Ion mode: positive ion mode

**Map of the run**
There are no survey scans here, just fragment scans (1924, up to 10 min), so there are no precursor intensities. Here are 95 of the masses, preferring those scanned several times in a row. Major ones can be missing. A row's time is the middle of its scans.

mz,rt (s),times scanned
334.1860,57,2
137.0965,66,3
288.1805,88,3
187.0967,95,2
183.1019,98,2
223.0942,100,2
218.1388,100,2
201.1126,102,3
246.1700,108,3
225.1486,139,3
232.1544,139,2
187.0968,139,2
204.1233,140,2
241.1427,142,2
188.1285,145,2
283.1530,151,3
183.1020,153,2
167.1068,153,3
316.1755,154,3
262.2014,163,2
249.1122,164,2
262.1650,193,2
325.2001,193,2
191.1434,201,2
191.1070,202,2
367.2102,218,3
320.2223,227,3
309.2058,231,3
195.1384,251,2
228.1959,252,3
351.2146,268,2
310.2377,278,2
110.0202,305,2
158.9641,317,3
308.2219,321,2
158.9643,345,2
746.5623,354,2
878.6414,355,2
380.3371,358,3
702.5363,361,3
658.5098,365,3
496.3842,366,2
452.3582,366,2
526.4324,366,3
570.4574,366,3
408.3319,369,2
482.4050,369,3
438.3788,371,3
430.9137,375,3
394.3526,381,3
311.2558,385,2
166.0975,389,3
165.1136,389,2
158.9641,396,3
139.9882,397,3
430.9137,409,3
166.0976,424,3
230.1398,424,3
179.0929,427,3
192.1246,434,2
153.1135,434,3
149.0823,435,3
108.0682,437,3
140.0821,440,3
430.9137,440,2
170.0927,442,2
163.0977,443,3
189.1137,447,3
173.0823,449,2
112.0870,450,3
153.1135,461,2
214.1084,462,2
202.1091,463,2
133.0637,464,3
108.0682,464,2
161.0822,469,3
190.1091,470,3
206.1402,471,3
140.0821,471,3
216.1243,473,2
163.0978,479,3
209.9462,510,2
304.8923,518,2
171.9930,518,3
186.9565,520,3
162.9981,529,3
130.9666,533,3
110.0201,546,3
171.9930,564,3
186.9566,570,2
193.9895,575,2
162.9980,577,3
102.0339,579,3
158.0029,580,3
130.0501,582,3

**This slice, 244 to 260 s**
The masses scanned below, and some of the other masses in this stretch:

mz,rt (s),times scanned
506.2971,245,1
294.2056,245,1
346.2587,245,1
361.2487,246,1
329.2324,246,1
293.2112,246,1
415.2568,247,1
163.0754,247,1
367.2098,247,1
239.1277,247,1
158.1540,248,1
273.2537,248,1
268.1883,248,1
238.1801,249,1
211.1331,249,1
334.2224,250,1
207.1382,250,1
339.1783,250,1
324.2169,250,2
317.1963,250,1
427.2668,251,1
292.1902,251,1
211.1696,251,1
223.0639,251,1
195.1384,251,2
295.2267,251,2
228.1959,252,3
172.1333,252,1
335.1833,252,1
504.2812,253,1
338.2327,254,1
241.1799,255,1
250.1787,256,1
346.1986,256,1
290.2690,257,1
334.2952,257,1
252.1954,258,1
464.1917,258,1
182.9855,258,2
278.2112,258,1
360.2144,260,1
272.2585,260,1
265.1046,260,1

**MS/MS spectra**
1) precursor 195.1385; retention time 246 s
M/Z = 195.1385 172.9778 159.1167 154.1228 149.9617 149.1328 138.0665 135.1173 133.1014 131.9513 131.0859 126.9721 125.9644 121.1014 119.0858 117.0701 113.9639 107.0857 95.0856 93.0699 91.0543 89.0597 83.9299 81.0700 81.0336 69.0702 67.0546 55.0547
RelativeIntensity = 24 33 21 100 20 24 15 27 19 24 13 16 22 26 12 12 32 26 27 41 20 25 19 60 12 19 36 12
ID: The ion is C12H19O2+. Estimated probability 1.00.
Assigned peaks: 195.1385: C12H19O2+ precursor; 159.1167: C12H15+ (loss of 2 H2O); 149.1328: C11H17+ (loss of CH2O2); 135.1173: C10H15+ (loss of C2H4O2); 133.1014: C10H13+ (loss of C2H6O2); 131.0859: C10H11+; 121.1014: C9H13+ (loss of C3H6O2); 119.0858: C9H11+ (loss of C3H8O2); 117.0701: C9H9+; 107.0857: C8H11+ (loss of C4H8O2); 95.0856: C7H11+; 93.0699: C7H9+; 91.0543: C7H7+; 81.0700: C6H9+; 81.0336: C5H5O+; 69.0702: C5H9+; 67.0546: C5H7+; 55.0547: C4H7+

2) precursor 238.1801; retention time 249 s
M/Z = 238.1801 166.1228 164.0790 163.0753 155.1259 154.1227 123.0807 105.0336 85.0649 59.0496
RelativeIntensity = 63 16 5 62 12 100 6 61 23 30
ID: The ion is C14H24NO2+. Estimated probability 0.94.
Assigned peaks: 238.1801: C14H24NO2+ precursor; 166.1228: C10H16NO+ (loss of C4H8O); 154.1227: C9H16NO+ (loss of C5H8O); 123.0807: C8H11O+; 105.0336: C7H5O+; 85.0649: C5H9O+; 59.0496: C3H7O+

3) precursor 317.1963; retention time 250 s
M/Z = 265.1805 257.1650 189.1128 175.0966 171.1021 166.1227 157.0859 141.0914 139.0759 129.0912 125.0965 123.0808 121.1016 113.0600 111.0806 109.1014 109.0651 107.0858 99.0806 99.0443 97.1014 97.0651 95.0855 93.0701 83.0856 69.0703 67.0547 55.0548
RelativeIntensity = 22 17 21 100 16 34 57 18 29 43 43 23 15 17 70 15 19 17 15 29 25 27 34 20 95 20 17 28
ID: C16H29O6+; most likely C16H28O6 as [M+H]+. No structure assigned. Estimated probability 0.91.
Assigned peaks: 189.1128: C9H17O4+; 175.0966: C8H15O4+; 171.1021: C9H15O3+; 157.0859: C8H13O3+; 141.0914: C8H13O2+; 139.0759: C8H11O2+; 129.0912: C7H13O2+; 125.0965: C8H13O+; 123.0808: C8H11O+; 121.1016: C9H13+; 113.0600: C6H9O2+; 111.0806: C7H11O+; 109.1014: C8H13+; 109.0651: C7H9O+; 107.0858: C8H11+; 99.0806: C6H11O+; 99.0443: C5H7O2+; 97.1014: C7H13+; 97.0651: C6H9O+; 95.0855: C7H11+; 93.0701: C7H9+; 83.0856: C6H11+; 69.0703: C5H9+; 67.0547: C5H7+; 55.0548: C4H7+

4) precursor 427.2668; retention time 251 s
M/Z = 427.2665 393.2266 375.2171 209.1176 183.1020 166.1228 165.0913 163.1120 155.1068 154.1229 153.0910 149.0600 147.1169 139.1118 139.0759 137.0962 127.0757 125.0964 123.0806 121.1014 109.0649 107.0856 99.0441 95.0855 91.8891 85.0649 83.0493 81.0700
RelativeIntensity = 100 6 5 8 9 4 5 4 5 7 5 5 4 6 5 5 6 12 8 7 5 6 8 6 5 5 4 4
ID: C21H40NaO7+; most likely C21H40O7 as [M+Na]+. No structure assigned. Another ion of the same compound would help confirm this. Estimated probability 0.78.
Assigned peaks: 427.2665: C21H40NaO7+ precursor; 209.1176: C12H17O3+; 183.1020: C10H15O3+; 165.0913: C10H13O2+; 163.1120: C11H15O+; 155.1068: C9H15O2+; 153.0910: C9H13O2+; 149.0600: C9H9O2+; 147.1169: C11H15+; 139.1118: C9H15O+; 139.0759: C8H11O2+; 137.0962: C9H13O+; 127.0757: C7H11O2+; 125.0964: C8H13O+; 123.0806: C8H11O+; 121.1014: C9H13+; 109.0649: C7H9O+; 107.0856: C8H11+; 99.0441: C5H7O2+; 95.0855: C7H11+; 85.0649: C5H9O+; 83.0493: C5H7O+; 81.0700: C6H9+

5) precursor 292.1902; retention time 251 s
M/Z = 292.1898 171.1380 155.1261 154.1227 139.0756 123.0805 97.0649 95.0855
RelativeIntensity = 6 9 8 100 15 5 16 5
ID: C17H26NO3+; most likely C17H25NO3 as [M+H]+. No structure assigned. Estimated probability 0.84.
Assigned peaks: 292.1898: C17H26NO3+ precursor; 171.1380: C10H19O2+; 154.1227: C9H16NO+; 139.0756: C8H11O2+; 123.0805: C8H11O+; 97.0649: C6H9O+; 95.0855: C7H11+

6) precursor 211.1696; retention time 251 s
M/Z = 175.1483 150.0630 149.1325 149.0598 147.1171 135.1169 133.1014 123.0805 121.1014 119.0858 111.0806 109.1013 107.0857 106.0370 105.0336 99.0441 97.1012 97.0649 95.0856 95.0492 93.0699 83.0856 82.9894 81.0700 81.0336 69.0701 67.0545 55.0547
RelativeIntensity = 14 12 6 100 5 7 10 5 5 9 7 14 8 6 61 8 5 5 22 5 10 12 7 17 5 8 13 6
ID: C13H23O2+; most likely C13H22O2 as [M+H]+. No structure assigned.

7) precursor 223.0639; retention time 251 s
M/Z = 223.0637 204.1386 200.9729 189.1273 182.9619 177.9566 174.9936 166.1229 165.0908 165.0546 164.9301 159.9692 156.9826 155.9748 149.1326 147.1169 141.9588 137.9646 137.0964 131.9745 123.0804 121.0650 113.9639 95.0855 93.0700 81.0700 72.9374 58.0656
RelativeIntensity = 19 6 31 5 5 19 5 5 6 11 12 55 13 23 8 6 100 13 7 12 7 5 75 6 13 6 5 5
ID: Likely inorganic or metal-containing ion. Estimated probability 0.80.

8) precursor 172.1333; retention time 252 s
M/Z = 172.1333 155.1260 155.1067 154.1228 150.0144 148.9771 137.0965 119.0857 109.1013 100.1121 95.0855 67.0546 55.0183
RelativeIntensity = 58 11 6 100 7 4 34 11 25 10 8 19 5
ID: Likely gabapentin, NCC1(CC(=O)O)CCCCC1 (C9H17NO2, [M+H]+). Estimated probability 0.84. Likely class: Carboxylic acids and derivatives.
Assigned peaks: 172.1333: C9H18NO2+ precursor; 155.1067: C9H15O2+ (loss of NH3); 154.1228: C9H16NO+ (loss of H2O); 137.0965: C9H13O+ (loss of H2O + NH3); 119.0857: C9H11+ (loss of 2 H2O + NH3); 109.1013: C8H13+ (loss of CH5NO2); 100.1121: C6H14N+ (loss of C3H4O2); 95.0855: C7H11+ (loss of C2H7NO2); 67.0546: C5H7+; 55.0183: C3H3O+
Structure candidates for C9H17NO2 [M+H]+, most likely first: gabapentin, NCC1(CC(=O)O)CCCCC1, p=0.84; none of these, p=0.16

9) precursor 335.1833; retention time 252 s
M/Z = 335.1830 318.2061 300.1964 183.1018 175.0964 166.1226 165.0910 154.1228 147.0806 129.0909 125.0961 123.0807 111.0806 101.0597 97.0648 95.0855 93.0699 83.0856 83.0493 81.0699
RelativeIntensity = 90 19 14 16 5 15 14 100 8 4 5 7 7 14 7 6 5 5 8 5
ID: Best ion formula, uncertain: C17H28NaO5+. This scan alone may not settle the call.

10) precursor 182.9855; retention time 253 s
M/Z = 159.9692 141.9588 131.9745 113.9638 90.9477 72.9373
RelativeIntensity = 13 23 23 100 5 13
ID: Likely inorganic or metal-containing ion. Estimated probability 0.80.

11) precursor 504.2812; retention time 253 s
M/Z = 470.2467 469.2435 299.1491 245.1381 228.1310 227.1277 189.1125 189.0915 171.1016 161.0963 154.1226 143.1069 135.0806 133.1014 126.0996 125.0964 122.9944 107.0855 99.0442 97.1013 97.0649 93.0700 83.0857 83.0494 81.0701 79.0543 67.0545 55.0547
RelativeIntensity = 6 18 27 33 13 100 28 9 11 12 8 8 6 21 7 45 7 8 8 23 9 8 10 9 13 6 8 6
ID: C24H42NO10+; most likely C24H38O10 as [M+NH4]+. No structure assigned. This scan alone may not settle the call. Estimated probability 0.83.
Assigned peaks: 469.2435: C24H37O9+ (loss of H2O + NH3); 299.1491: C15H23O6+; 245.1381: C12H21O5+; 227.1277: C12H19O4+; 189.1125: C9H17O4+; 189.0915: C12H13O2+; 171.1016: C9H15O3+; 161.0963: C11H13O+; 154.1226: C9H16NO+; 143.1069: C8H15O2+; 135.0806: C9H11O+; 133.1014: C10H13+; 125.0964: C8H13O+; 107.0855: C8H11+; 99.0442: C5H7O2+; 97.1013: C7H13+; 97.0649: C6H9O+; 93.0700: C7H9+; 83.0857: C6H11+; 83.0494: C5H7O+; 81.0701: C6H9+; 79.0543: C6H7+; 67.0545: C5H7+; 55.0547: C4H7+

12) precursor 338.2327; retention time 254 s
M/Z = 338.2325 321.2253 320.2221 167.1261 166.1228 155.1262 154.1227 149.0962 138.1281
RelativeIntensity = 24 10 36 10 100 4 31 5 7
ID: C19H32NO4+; most likely C19H31NO4 as [M+H]+. No structure assigned. Estimated probability 0.90.
Assigned peaks: 338.2325: C19H32NO4+ precursor; 320.2221: C19H30NO3+ (loss of H2O); 166.1228: C10H16NO+; 154.1227: C9H16NO+; 149.0962: C10H13O+; 138.1281: C9H16N+

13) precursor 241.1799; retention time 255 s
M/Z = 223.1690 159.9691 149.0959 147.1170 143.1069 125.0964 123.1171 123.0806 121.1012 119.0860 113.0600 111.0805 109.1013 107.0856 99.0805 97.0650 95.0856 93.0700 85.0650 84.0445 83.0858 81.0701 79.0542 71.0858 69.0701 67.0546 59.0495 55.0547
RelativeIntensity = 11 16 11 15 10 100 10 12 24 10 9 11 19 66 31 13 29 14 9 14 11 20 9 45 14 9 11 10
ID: C14H25O3+; most likely C14H24O3 as [M+H]+. No structure assigned. Estimated probability 0.84.
Assigned peaks: 223.1690: C14H23O2+ (loss of H2O); 147.1170: C11H15+; 143.1069: C8H15O2+ (loss of C6H10O); 125.0964: C8H13O+; 123.1171: C9H15+; 123.0806: C8H11O+; 121.1012: C9H13+; 119.0860: C9H11+; 113.0600: C6H9O2+; 111.0805: C7H11O+; 109.1013: C8H13+; 107.0856: C8H11+; 99.0805: C6H11O+; 97.0650: C6H9O+; 95.0856: C7H11+; 93.0700: C7H9+; 85.0650: C5H9O+; 83.0858: C6H11+; 81.0701: C6H9+; 79.0542: C6H7+; 71.0858: C5H11+; 69.0701: C5H9+; 67.0546: C5H7+; 59.0495: C3H7O+; 55.0547: C4H7+

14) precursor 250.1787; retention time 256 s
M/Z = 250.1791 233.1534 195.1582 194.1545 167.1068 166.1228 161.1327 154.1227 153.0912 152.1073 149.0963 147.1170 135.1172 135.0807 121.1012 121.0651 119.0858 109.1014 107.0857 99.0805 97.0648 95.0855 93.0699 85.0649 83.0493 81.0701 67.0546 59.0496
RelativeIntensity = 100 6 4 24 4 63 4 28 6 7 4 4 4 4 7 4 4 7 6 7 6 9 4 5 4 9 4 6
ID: Small ions: 166.1228 C10H16NO+, 161.1327 C12H17+, 154.1227 C9H16NO+, 152.1073 C9H14NO+, 149.0963 C10H13O+, 147.1170 C11H15+, 135.1172 C10H15+, 135.0807 C9H11O+, 121.1012 C9H13+, 121.0651 C8H9O+, 119.0858 C9H11+, 109.1014 C8H13+, 107.0857 C8H11+, 99.0805 C6H11O+, 97.0648 C6H9O+, 95.0855 C7H11+, 93.0699 C7H9+, 85.0649 C5H9O+, 83.0493 C5H7O+, 81.0701 C6H9+, 67.0546 C5H7+, 59.0496 C3H7O+.

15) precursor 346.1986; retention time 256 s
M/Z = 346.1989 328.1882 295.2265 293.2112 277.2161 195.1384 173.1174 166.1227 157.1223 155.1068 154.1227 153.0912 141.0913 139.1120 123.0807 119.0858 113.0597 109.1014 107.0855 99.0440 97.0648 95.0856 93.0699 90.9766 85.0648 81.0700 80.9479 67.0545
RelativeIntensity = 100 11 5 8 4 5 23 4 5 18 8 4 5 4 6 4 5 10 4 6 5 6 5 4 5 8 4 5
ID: Best ion formula, uncertain: C18H29NNaO4+. Estimated probability 0.58.
Assigned peaks: 346.1989: C18H29NNaO4+ precursor; 328.1882: C18H27NNaO3+ (loss of H2O); 293.2112: C18H29O3+ (loss of NNaO); 277.2161: C18H29O2+ (loss of NNaO2); 195.1384: C12H19O2+; 173.1174: C9H17O3+; 166.1227: C10H16NO+; 157.1223: C9H17O2+; 155.1068: C9H15O2+; 154.1227: C9H16NO+; 153.0912: C9H13O2+; 141.0913: C8H13O2+; 139.1120: C9H15O+; 123.0807: C8H11O+; 119.0858: C9H11+; 113.0597: C6H9O2+; 109.1014: C8H13+; 107.0855: C8H11+; 99.0440: C5H7O2+; 97.0648: C6H9O+; 95.0856: C7H11+; 93.0699: C7H9+; 85.0648: C5H9O+; 81.0700: C6H9+; 67.0545: C5H7+

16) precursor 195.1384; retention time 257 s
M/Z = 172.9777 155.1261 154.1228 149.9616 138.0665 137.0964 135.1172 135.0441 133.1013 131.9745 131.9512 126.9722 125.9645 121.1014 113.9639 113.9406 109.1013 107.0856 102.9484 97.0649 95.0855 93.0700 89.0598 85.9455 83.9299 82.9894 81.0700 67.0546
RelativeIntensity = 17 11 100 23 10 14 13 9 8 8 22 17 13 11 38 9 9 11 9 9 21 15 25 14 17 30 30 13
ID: C12H19O2+; most likely C12H18O2 as [M+H]+. No structure assigned. Much of the strong signal is not assigned to this ion.

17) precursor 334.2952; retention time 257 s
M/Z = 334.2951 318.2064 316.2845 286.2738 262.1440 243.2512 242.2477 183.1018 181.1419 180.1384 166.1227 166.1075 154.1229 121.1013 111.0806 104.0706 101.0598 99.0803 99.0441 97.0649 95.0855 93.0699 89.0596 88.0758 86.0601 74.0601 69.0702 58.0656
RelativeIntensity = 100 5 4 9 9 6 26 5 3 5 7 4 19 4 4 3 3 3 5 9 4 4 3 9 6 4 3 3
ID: Best ion formula, uncertain: C18H40NO4+. Estimated probability 0.76.
Assigned peaks: 334.2951: C18H40NO4+ precursor; 316.2845: C18H38NO3+ (loss of H2O); 286.2738: C17H36NO2+ (loss of CH4O2); 242.2477: C15H32NO+ (loss of C3H8O3); 180.1384: C11H18NO+; 166.1227: C10H16NO+; 166.1075: C6H16NO4+; 154.1229: C9H16NO+; 121.1013: C9H13+; 111.0806: C7H11O+; 104.0706: C4H10NO2+; 101.0598: C5H9O2+; 99.0803: C6H11O+; 99.0441: C5H7O2+; 97.0649: C6H9O+; 95.0855: C7H11+; 93.0699: C7H9+; 88.0758: C4H10NO+; 86.0601: C4H8NO+; 74.0601: C3H8NO+; 69.0702: C5H9+; 58.0656: C3H8N+

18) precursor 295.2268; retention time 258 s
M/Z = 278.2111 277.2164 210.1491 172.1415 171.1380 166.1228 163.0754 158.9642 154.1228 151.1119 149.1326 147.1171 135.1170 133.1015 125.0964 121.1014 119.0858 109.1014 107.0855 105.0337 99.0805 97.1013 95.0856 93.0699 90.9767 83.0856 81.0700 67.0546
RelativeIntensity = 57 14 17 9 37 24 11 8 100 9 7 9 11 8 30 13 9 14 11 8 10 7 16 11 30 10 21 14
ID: The ion is C18H31O3+. Much of the strong signal is not assigned to this ion.

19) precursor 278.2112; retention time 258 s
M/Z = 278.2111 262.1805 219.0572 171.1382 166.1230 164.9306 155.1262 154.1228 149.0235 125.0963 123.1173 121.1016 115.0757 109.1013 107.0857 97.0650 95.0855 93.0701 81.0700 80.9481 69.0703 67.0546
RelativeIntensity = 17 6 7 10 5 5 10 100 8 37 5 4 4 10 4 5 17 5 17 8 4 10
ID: C17H28NO2+; most likely C17H27NO2 as [M+H]+. No structure assigned. Estimated probability 0.72.
Assigned peaks: 278.2111: C17H28NO2+ precursor; 262.1805: C16H24NO2+ (loss of CH4); 171.1382: C10H19O2+; 166.1230: C10H16NO+; 154.1228: C9H16NO+; 125.0963: C8H13O+; 123.1173: C9H15+; 121.1016: C9H13+; 115.0757: C6H11O2+; 109.1013: C8H13+; 107.0857: C8H11+; 97.0650: C6H9O+; 95.0855: C7H11+; 93.0701: C7H9+; 81.0700: C6H9+; 69.0703: C5H9+; 67.0546: C5H7+

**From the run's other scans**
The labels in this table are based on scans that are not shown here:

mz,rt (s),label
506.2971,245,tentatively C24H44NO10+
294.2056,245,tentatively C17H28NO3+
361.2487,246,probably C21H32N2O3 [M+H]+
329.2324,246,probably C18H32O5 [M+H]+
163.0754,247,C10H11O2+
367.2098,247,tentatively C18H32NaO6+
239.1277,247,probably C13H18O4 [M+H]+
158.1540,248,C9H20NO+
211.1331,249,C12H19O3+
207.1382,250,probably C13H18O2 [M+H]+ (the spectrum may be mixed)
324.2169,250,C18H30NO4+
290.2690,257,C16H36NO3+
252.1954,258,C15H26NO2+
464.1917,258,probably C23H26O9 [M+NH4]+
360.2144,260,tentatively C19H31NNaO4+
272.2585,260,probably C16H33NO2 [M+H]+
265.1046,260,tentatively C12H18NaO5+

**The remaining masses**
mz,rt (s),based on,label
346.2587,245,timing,probably [M+NH4]+ of the molecule that gives 329.2324 (C18H32O5)
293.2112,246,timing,probably [M+H-2H2O]+ of the molecule that gives 329.2324 (C18H32O5)
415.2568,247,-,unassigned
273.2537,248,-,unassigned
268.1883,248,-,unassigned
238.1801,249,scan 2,C14H24NO2+
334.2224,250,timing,probably [M+NH4]+ of the molecule that gives 317.1963 (C16H28O6)
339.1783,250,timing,probably [M+Na]+ of the molecule that gives 317.1963 (C16H28O6)
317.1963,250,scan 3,probably C16H28O6 [M+H]+
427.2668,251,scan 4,probably C21H40O7 [M+Na]+
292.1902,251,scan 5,probably C17H25NO3 [M+H]+
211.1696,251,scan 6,probably C13H22O2 [M+H]+
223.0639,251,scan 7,probably an inorganic or metal-containing ion
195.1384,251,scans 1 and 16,probably C12H18O2 [M+H]+ (the spectrum may be mixed)
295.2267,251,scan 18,probably C18H31O3+ (the spectrum may be mixed)
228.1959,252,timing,probably [M+NH4]+ of the molecule that gives 211.1696 (C13H22O2)
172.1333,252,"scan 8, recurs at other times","likely gabapentin, C9H17NO2 [M+H]+ (perhaps background, or a peak's tail)"
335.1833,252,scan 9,tentatively C17H28NaO5+
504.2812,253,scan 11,probably C24H38O10 [M+NH4]+
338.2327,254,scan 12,probably C19H31NO4 [M+H]+
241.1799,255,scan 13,probably C14H24O3 [M+H]+
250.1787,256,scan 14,unassigned
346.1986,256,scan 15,tentatively C18H29NNaO4+
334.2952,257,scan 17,tentatively C18H40NO4+
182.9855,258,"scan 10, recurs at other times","probably an inorganic or metal-containing ion (perhaps background, or a peak's tail)"
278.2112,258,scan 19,probably C17H27NO2 [M+H]+

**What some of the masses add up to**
- At 246 s, 3 masses probably come from one molecule, C18H32O5: 329.2324 [M+H]+, 346.2587 [M+NH4]+ and 293.2112 [M+H-2H2O]+.
- At 250 s, 3 masses probably come from one molecule, C16H28O6: 317.1963 [M+H]+, 339.1783 [M+Na]+ and 334.2224 [M+NH4]+.
- At 251 s, 2 masses probably come from one molecule, C13H22O2: 211.1696 [M+H]+ and 228.1959 [M+NH4]+.